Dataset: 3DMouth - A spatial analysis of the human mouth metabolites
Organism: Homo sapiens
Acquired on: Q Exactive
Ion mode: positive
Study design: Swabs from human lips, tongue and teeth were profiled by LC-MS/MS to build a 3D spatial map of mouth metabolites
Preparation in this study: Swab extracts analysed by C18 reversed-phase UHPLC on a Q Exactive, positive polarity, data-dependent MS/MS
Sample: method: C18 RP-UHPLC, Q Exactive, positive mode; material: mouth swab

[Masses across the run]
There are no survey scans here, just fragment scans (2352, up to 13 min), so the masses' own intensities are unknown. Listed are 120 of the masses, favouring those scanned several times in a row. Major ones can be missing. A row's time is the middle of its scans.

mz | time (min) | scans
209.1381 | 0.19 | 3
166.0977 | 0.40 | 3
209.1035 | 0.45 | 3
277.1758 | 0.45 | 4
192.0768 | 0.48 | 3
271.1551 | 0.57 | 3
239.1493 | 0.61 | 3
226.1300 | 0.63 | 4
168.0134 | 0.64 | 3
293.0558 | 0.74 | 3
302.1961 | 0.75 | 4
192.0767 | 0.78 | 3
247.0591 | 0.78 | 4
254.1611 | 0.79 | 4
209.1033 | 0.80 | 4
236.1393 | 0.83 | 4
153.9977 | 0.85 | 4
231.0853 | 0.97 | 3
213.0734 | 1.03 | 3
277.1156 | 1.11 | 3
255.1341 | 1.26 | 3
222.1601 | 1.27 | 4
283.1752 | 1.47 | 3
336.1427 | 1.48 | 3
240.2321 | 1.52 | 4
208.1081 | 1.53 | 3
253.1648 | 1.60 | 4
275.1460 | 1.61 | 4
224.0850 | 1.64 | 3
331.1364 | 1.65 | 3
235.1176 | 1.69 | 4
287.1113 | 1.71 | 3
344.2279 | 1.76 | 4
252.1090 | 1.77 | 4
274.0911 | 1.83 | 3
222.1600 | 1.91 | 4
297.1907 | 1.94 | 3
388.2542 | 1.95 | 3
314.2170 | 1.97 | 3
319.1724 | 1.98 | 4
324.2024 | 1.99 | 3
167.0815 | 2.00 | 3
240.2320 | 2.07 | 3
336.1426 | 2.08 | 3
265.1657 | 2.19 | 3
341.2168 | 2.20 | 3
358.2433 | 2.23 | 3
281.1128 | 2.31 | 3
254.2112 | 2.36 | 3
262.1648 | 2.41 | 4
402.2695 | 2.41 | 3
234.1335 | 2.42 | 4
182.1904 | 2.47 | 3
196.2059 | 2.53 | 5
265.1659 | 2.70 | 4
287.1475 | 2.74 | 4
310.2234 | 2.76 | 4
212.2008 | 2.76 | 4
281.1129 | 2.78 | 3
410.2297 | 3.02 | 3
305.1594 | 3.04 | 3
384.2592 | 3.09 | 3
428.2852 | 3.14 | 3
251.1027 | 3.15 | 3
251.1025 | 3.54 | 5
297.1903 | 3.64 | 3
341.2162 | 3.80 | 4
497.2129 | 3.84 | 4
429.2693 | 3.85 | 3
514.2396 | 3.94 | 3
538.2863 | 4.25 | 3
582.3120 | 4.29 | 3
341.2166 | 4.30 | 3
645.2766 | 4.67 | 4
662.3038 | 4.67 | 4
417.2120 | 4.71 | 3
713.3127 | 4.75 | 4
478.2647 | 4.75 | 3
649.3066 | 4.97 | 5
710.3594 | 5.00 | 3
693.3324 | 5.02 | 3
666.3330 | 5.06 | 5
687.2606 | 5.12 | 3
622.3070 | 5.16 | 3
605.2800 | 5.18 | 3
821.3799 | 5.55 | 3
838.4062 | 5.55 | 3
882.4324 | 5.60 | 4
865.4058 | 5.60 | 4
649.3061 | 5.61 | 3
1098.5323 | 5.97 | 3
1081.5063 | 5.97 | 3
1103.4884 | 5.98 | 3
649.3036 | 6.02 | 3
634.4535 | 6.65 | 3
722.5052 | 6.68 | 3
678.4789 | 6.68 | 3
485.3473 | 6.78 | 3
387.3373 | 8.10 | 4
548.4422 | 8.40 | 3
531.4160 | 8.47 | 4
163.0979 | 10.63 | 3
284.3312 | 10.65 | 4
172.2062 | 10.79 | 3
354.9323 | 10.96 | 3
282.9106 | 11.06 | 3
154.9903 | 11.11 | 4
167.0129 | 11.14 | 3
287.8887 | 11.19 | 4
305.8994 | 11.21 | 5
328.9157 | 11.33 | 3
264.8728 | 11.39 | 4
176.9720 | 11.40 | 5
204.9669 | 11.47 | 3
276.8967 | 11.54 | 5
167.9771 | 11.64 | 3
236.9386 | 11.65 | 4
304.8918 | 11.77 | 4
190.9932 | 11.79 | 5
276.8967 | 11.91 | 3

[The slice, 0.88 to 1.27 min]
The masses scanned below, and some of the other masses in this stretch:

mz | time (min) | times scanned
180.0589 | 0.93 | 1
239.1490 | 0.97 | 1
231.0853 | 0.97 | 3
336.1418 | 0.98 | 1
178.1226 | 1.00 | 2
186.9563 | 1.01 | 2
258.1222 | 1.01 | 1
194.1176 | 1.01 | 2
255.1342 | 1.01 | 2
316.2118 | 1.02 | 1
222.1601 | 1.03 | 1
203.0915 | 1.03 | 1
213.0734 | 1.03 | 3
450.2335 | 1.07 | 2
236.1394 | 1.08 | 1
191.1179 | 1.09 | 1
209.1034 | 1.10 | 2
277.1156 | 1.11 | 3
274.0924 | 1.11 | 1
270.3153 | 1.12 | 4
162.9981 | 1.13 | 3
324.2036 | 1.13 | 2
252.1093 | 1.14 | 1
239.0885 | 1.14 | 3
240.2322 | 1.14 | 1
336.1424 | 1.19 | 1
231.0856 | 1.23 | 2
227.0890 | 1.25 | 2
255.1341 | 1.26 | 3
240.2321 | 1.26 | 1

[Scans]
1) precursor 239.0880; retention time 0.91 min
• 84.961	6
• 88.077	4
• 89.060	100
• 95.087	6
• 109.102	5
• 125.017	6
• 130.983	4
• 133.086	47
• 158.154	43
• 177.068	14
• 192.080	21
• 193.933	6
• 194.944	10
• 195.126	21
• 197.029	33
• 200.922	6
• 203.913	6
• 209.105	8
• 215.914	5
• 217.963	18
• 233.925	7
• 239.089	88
Ion formula C10H16NaO5+; adduct and structure open. Another ion of the same compound would help confirm this.

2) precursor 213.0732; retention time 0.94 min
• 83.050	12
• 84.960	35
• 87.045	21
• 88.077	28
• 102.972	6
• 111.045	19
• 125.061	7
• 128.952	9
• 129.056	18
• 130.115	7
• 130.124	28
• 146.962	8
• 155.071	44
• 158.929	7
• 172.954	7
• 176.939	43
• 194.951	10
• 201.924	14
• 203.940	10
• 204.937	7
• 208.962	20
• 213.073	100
Tentative composition C8H14NaO5+. This spectrum alone may not be enough to confirm it.

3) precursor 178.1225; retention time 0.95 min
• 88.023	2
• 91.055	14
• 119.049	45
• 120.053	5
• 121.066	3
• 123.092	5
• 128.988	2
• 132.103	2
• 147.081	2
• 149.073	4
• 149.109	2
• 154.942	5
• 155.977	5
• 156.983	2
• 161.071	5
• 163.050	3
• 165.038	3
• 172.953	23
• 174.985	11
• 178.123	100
Ion formula C11H16NO+; adduct and structure open.

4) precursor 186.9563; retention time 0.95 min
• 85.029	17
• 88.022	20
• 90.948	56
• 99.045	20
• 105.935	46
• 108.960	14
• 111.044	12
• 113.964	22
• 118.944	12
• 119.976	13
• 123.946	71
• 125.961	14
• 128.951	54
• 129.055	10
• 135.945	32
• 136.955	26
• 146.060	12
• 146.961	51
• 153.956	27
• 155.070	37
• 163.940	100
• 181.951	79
Reads as inorganic or metal-containing ion.

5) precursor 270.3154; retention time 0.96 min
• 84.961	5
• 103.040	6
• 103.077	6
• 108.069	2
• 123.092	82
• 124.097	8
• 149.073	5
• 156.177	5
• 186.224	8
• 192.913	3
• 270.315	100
Tentative composition C18H40N+. A better scan would help confirm this.

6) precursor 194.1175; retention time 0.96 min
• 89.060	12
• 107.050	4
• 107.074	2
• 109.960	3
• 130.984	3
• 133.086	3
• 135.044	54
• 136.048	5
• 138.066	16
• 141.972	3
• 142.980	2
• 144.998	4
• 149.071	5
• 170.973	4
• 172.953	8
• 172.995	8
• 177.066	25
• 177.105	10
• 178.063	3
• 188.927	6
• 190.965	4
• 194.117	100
Ion formula C11H16NO2+; adduct and structure open.
Peak formulas, by exact mass:
  m/z 107.050 C7H7O+
  m/z 135.044 C8H7O2+
  m/z 194.117 C11H16NO2+ (precursor)

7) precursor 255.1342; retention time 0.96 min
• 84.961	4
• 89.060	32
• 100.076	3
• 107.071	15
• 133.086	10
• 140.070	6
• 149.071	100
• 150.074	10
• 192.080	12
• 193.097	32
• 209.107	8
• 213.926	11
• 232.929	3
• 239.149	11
Tentatively Cc1ccc(NC(=O)OCCOCCO)cc1N or a related isomer (C12H18N2O4, [M+H]+). Class: Benzene and substituted derivatives.
Candidates for C12H18N2O4 [M+H]+, with the chance of each:
  Cc1ccc(NC(=O)OCCOCCO)cc1N: 39%
  Cc1ccc(N)cc1NC(=O)OCCOCCO: 21%
  Cc1c(N)cccc1NC(=O)OCCOCCO: 15%
  none of these: 25%
Peak formulas, by exact mass:
  m/z 89.060 C4H9O2+
  m/z 107.071 C4H11O3+
  m/z 140.070 C7H10NO2+
  m/z 149.071 C8H9N2O+
  m/z 193.097 C10H13N2O2+

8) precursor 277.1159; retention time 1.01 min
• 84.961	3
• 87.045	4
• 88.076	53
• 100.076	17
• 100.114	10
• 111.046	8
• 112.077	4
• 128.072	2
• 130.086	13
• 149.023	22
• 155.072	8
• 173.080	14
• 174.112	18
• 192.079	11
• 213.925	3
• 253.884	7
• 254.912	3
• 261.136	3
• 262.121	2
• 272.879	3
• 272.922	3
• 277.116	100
Low-mass fragments fit 100.114 C6H14N+, 88.076 C4H10NO+, 87.045 C4H7O2+.

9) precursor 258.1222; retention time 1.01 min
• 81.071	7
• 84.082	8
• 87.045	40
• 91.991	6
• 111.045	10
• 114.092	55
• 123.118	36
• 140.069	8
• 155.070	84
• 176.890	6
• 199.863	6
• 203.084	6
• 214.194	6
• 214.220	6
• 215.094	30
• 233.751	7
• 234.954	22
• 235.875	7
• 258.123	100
C12H17N3NaO2+; most likely C12H17N3O2 as [M+Na]+. No structure assigned. Another ion of the same compound would help confirm this.
Peak formulas, by exact mass:
  m/z 81.071 C6H9+
  m/z 84.082 C5H10N+
  m/z 87.045 C4H7O2+
  m/z 111.045 C6H7O2+
  m/z 114.092 C6H12NO+
  m/z 123.118 C9H15+
  m/z 203.084 C11H11N2O2+
  m/z 258.123 C12H17N3NaO2+ (precursor)

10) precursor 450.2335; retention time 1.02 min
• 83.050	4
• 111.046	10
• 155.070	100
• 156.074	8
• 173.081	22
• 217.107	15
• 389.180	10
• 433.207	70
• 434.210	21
Likely 1,4,7,14,17,20-hexaoxacyclohexacosane-8,13,21,26-tetrone, O=C1CCCCC(=O)OCCOCCOC(=O)CCCCC(=O)OCCOCCO1 (C20H32O10, [M+NH4]+). Class: Carboxylic acids and derivatives.
Candidates for C20H32O10 [M+NH4]+, with the chance of each:
  1,4,7,14,17,20-hexaoxacyclohexacosane-8,13,21,26-tetrone, O=C1CCCCC(=O)OCCOCCOC(=O)CCCCC(=O)OCCOCCO1: 74%
  none of these: 26%
Peak formulas, by exact mass:
  m/z 111.046 C6H7O2+
  m/z 217.107 C10H17O5+
  m/z 389.180 C18H29O9+
  m/z 433.207 C20H33O10+

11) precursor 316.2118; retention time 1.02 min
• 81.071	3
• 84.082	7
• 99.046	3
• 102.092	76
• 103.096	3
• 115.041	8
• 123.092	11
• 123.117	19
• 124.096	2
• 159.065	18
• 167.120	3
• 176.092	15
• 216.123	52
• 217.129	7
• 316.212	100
Tentatively COC(=O)CCC(=O)OCCN1C(C)(C)CC(O)CC1(C)C (C16H29NO5, [M+H]+). Class: Fatty Acyls.
Candidates for C16H29NO5 [M+H]+, with the chance of each:
  COC(=O)CCC(=O)OCCN1C(C)(C)CC(O)CC1(C)C: 61%
  C=C(CC(=O)OC)OOCCN1C(C)(C)CC(O)CC1(C)C: 7%
  COC(=O)CCC(=O)OCCN1C(C)(C)CCC(O)C1(C)C: 5%
  none of these: 27%
Peak formulas, by exact mass:
  m/z 84.082 C5H10N+
  m/z 102.092 C5H12NO+
  m/z 115.041 C5H7O3+
  m/z 123.117 C9H15+
  m/z 159.065 C7H11O4+
  m/z 176.092 C7H14NO4+
  m/z 216.123 C10H18NO4+
  m/z 316.212 C16H30NO5+ (precursor)

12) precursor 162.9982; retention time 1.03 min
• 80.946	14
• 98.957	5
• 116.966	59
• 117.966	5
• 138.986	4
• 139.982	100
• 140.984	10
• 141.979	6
Reads as inorganic or metal-containing ion.

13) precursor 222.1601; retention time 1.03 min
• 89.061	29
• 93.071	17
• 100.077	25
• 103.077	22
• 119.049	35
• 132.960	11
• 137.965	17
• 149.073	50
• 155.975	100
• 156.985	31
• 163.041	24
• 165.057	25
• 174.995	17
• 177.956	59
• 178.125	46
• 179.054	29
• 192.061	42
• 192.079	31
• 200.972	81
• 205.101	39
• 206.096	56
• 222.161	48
C12H20N3O+; most likely C12H19N3O as [M+H]+. No structure assigned. Some main peaks are unassigned, so the spectrum may be mixed.

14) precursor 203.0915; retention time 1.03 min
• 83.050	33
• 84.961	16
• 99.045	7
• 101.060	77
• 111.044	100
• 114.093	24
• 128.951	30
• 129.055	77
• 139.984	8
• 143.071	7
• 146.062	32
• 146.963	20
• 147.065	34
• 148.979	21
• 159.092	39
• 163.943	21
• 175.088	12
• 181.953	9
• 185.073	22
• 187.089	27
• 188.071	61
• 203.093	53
Ion formula C9H15O5+; adduct and structure open.
Peak formulas, by exact mass:
  m/z 83.050 C5H7O+
  m/z 99.045 C5H7O2+
  m/z 101.060 C5H9O2+
  m/z 111.044 C6H7O2+
  m/z 129.055 C6H9O3+
  m/z 143.071 C7H11O3+
  m/z 147.065 C6H11O4+
  m/z 203.093 C9H15O5+ (precursor)

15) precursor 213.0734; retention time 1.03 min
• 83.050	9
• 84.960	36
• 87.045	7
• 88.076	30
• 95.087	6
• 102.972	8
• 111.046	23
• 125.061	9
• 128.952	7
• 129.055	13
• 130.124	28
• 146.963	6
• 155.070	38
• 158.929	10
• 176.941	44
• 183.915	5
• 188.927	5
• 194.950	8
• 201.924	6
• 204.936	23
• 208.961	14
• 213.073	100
Tentative composition C8H14NaO5+. A better scan would help confirm this.

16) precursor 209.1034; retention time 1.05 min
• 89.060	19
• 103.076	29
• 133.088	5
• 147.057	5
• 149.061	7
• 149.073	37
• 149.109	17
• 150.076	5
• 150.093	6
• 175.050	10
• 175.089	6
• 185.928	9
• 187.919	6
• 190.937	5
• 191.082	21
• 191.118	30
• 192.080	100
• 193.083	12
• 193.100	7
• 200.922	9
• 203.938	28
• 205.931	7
Ion formula C9H13N4O2+; adduct and structure open. A better scan would help confirm this.
Candidates, with the chance of each:
  [3-(carbamoylamino)-4-methylphenyl]urea, Cc1ccc(NC(N)=O)cc1NC(N)=O as [M+H]+: 17%
  [3-(carbamoylamino)-2-methylphenyl]urea, Cc1c(NC(N)=O)cccc1NC(N)=O as [M+H]+: 5%
  (3-isocyanato-4-methylphenyl)urea, Cc1ccc(NC(N)=O)cc1N=C=O as [M+NH4]+: 5%
  none of these: 73%
Peak formulas, by exact mass:
  m/z 103.076 C5H11O2+
  m/z 147.057 C8H7N2O+
  m/z 149.073 C8H9N2O+
  m/z 192.080 C9H10N3O2+

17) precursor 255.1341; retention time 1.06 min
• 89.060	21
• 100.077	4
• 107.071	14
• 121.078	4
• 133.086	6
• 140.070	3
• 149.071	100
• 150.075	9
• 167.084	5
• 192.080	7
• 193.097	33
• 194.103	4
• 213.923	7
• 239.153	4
Tentatively Cc1ccc(NC(=O)OCCOCCO)cc1N or a related isomer (C12H18N2O4, [M+H]+).
Candidates for C12H18N2O4 [M+H]+, with the chance of each:
  Cc1ccc(NC(=O)OCCOCCO)cc1N: 39%
  Cc1ccc(N)cc1NC(=O)OCCOCCO: 21%
  Cc1c(N)cccc1NC(=O)OCCOCCO: 15%
  none of these: 25%
Peak formulas, by exact mass:
  m/z 89.060 C4H9O2+
  m/z 100.077 C5H10NO+
  m/z 107.071 C4H11O3+
  m/z 121.078 C7H9N2+
  m/z 149.071 C8H9N2O+
  m/z 167.084 C8H11N2O2+
  m/z 193.097 C10H13N2O2+

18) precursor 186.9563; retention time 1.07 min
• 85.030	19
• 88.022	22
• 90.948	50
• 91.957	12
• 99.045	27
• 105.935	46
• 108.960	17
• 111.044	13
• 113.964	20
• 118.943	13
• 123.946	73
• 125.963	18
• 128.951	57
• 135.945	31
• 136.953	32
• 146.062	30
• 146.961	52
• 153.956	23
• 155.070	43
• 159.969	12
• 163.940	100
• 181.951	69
Reads as inorganic or metal-containing ion.

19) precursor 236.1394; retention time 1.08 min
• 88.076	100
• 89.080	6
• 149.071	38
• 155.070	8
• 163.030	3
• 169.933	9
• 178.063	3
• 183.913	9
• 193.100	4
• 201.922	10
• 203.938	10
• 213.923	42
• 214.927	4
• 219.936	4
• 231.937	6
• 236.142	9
Elutes with scan 9, and the two masses fit one molecule, C12H17N3O2, as [M+Na]+ there and [M+H]+ here. That would make the ion C12H18N3O2+.
Candidates for C12H17N3O2 [M+H]+, with the chance of each:
  N-(3-amino-4-methylphenyl)morpholine-4-carboxamide, Cc1ccc(NC(=O)N2CCOCC2)cc1N: 23%
  N-(5-amino-2-methylphenyl)morpholine-4-carboxamide, Cc1ccc(N)cc1NC(=O)N1CCOCC1: 5%
  none of these: 72%
Peak formulas, by exact mass:
  m/z 88.076 C4H10NO+
  m/z 149.071 C8H9N2O+
  m/z 193.100 C10H13N2O2+
  m/z 236.142 C12H18N3O2+ (precursor)

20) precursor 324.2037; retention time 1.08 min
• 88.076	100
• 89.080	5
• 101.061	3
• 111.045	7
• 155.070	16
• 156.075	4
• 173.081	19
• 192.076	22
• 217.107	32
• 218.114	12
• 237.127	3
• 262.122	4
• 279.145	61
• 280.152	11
Precursor loses C2H7N to 279.145. Low-mass fragments fit 88.076 C4H10NO+. Ranked ion formulas (unconfirmed): C14H30NO7+, score 0.14.

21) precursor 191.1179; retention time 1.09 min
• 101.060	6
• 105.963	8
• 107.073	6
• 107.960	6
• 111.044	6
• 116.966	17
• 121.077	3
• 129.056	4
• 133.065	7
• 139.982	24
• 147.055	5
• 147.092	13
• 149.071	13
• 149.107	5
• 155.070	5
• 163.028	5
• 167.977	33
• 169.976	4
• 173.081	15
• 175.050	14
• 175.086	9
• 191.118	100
Tentative composition C11H15N2O+. A better scan would help confirm this.

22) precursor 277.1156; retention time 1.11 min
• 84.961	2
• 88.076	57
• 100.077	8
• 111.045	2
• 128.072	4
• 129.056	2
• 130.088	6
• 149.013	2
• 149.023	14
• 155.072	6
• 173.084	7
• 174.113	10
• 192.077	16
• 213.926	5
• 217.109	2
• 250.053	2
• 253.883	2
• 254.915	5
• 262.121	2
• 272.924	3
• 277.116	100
Low-mass fragments fit 88.076 C4H10NO+. Ranked ion formulas (unconfirmed): C14H17N2O4+, score 0.10.

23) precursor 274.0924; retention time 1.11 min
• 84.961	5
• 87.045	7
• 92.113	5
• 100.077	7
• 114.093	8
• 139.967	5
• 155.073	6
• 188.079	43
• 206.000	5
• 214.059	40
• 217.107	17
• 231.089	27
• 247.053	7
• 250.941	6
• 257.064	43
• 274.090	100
C10H13N5NaO3+; most likely C10H13N5O3 as [M+Na]+. No structure assigned. Another ion of the same compound would help confirm this.
Peak formulas, by exact mass:
  m/z 87.045 C4H7O2+
  m/z 100.077 C5H10NO+
  m/z 114.093 C6H12NO+
  m/z 214.059 C9H9N3NaO2+
  m/z 257.064 C10H10N4NaO3+
  m/z 274.090 C10H13N5NaO3+ (precursor)

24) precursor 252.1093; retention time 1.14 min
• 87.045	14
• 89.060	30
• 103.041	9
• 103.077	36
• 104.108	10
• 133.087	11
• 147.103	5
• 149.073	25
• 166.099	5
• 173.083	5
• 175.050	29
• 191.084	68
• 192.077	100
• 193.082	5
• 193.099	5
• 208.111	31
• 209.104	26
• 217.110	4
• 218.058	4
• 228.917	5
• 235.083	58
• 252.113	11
Elutes with scan 23, and the two masses fit one molecule, C10H13N5O3, as [M+Na]+ there and [M+H]+ here. The ion is then C10H14N5O3+.
Peak formulas, by exact mass:
  m/z 87.045 C4H7O2+
  m/z 89.060 C4H9O2+
  m/z 103.041 C4H7O3+
  m/z 103.077 C5H11O2+
  m/z 149.073 C8H9N2O+
  m/z 166.099 C8H12N3O+
  m/z 175.050 C9H7N2O2+
  m/z 192.077 C9H10N3O2+
  m/z 209.104 C9H13N4O2+
  m/z 235.083 C10H11N4O3+

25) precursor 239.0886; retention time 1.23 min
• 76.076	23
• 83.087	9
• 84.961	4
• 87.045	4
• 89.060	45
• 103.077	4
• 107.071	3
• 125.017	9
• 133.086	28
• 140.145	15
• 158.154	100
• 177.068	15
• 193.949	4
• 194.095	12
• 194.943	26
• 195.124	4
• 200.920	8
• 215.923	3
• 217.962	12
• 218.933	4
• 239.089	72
Tentative composition C10H16NaO5+. Another ion of the same compound would help confirm this. Some main peaks are unassigned, so the spectrum may be mixed.

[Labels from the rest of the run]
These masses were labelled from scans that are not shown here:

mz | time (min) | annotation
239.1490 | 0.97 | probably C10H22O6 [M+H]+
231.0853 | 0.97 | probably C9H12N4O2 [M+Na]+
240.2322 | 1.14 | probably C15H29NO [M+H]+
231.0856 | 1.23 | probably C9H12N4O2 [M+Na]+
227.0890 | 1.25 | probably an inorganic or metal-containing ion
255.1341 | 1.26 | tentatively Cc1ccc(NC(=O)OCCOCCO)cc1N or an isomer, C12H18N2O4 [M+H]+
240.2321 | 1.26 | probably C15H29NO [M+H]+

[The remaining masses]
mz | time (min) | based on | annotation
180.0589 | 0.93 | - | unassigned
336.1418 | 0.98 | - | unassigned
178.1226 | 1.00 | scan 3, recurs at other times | probably C11H16NO+ (perhaps background, or a peak's tail)
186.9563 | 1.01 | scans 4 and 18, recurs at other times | probably an inorganic or metal-containing ion (perhaps background, or a peak's tail)
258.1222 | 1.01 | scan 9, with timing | probably [M+Na]+ of the molecule that gives 236.1394 (C12H17N3O2)
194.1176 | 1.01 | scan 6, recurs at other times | C11H16NO2+ (perhaps background, or a peak's tail)
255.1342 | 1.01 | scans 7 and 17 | tentatively Cc1ccc(NC(=O)OCCOCCO)cc1N or an isomer, C12H18N2O4 [M+H]+
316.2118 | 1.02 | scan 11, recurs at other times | tentatively COC(=O)CCC(=O)OCCN1C(C)(C)CC(O)CC1(C)C, C16H29NO5 [M+H]+, usually a lab contaminant (perhaps background, or a peak's tail)
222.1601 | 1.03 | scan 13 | probably C12H19N3O [M+H]+ (the spectrum may be mixed)
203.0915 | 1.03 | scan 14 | C9H15O5+
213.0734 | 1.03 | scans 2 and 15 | tentatively C8H14NaO5+
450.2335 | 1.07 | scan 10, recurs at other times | likely 1,4,7,14,17,20-hexaoxacyclohexacosane-8,13,21,26-tetrone, C20H32O10 [M+NH4]+, usually a lab contaminant (perhaps background, or a peak's tail)
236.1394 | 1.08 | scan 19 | probably C12H17N3O2 [M+H]+
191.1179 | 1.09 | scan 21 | tentatively C11H15N2O+
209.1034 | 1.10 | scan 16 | probably C9H13N4O2+
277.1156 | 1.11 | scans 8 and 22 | unassigned
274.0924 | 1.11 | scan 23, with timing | probably [M+Na]+ of the molecule that gives 252.1093 (C10H13N5O3)
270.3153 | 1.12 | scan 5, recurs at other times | tentatively C18H40N+ (perhaps background, or a peak's tail)
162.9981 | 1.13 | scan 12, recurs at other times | probably an inorganic or metal-containing ion (perhaps background, or a peak's tail)
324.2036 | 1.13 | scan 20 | unassigned
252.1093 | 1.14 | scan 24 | probably C10H13N5O3 [M+H]+
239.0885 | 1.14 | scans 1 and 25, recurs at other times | probably C10H16NaO5+ (perhaps background, or a peak's tail)
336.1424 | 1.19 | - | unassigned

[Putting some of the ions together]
- At 1.08 min, 2 masses probably come from one molecule, C12H17N3O2: 236.1394 [M+H]+ and 258.1222 [M+Na]+.
- At 1.14 min, 2 masses probably come from one molecule, C10H13N5O3: 252.1093 [M+H]+ and 274.0924 [M+Na]+.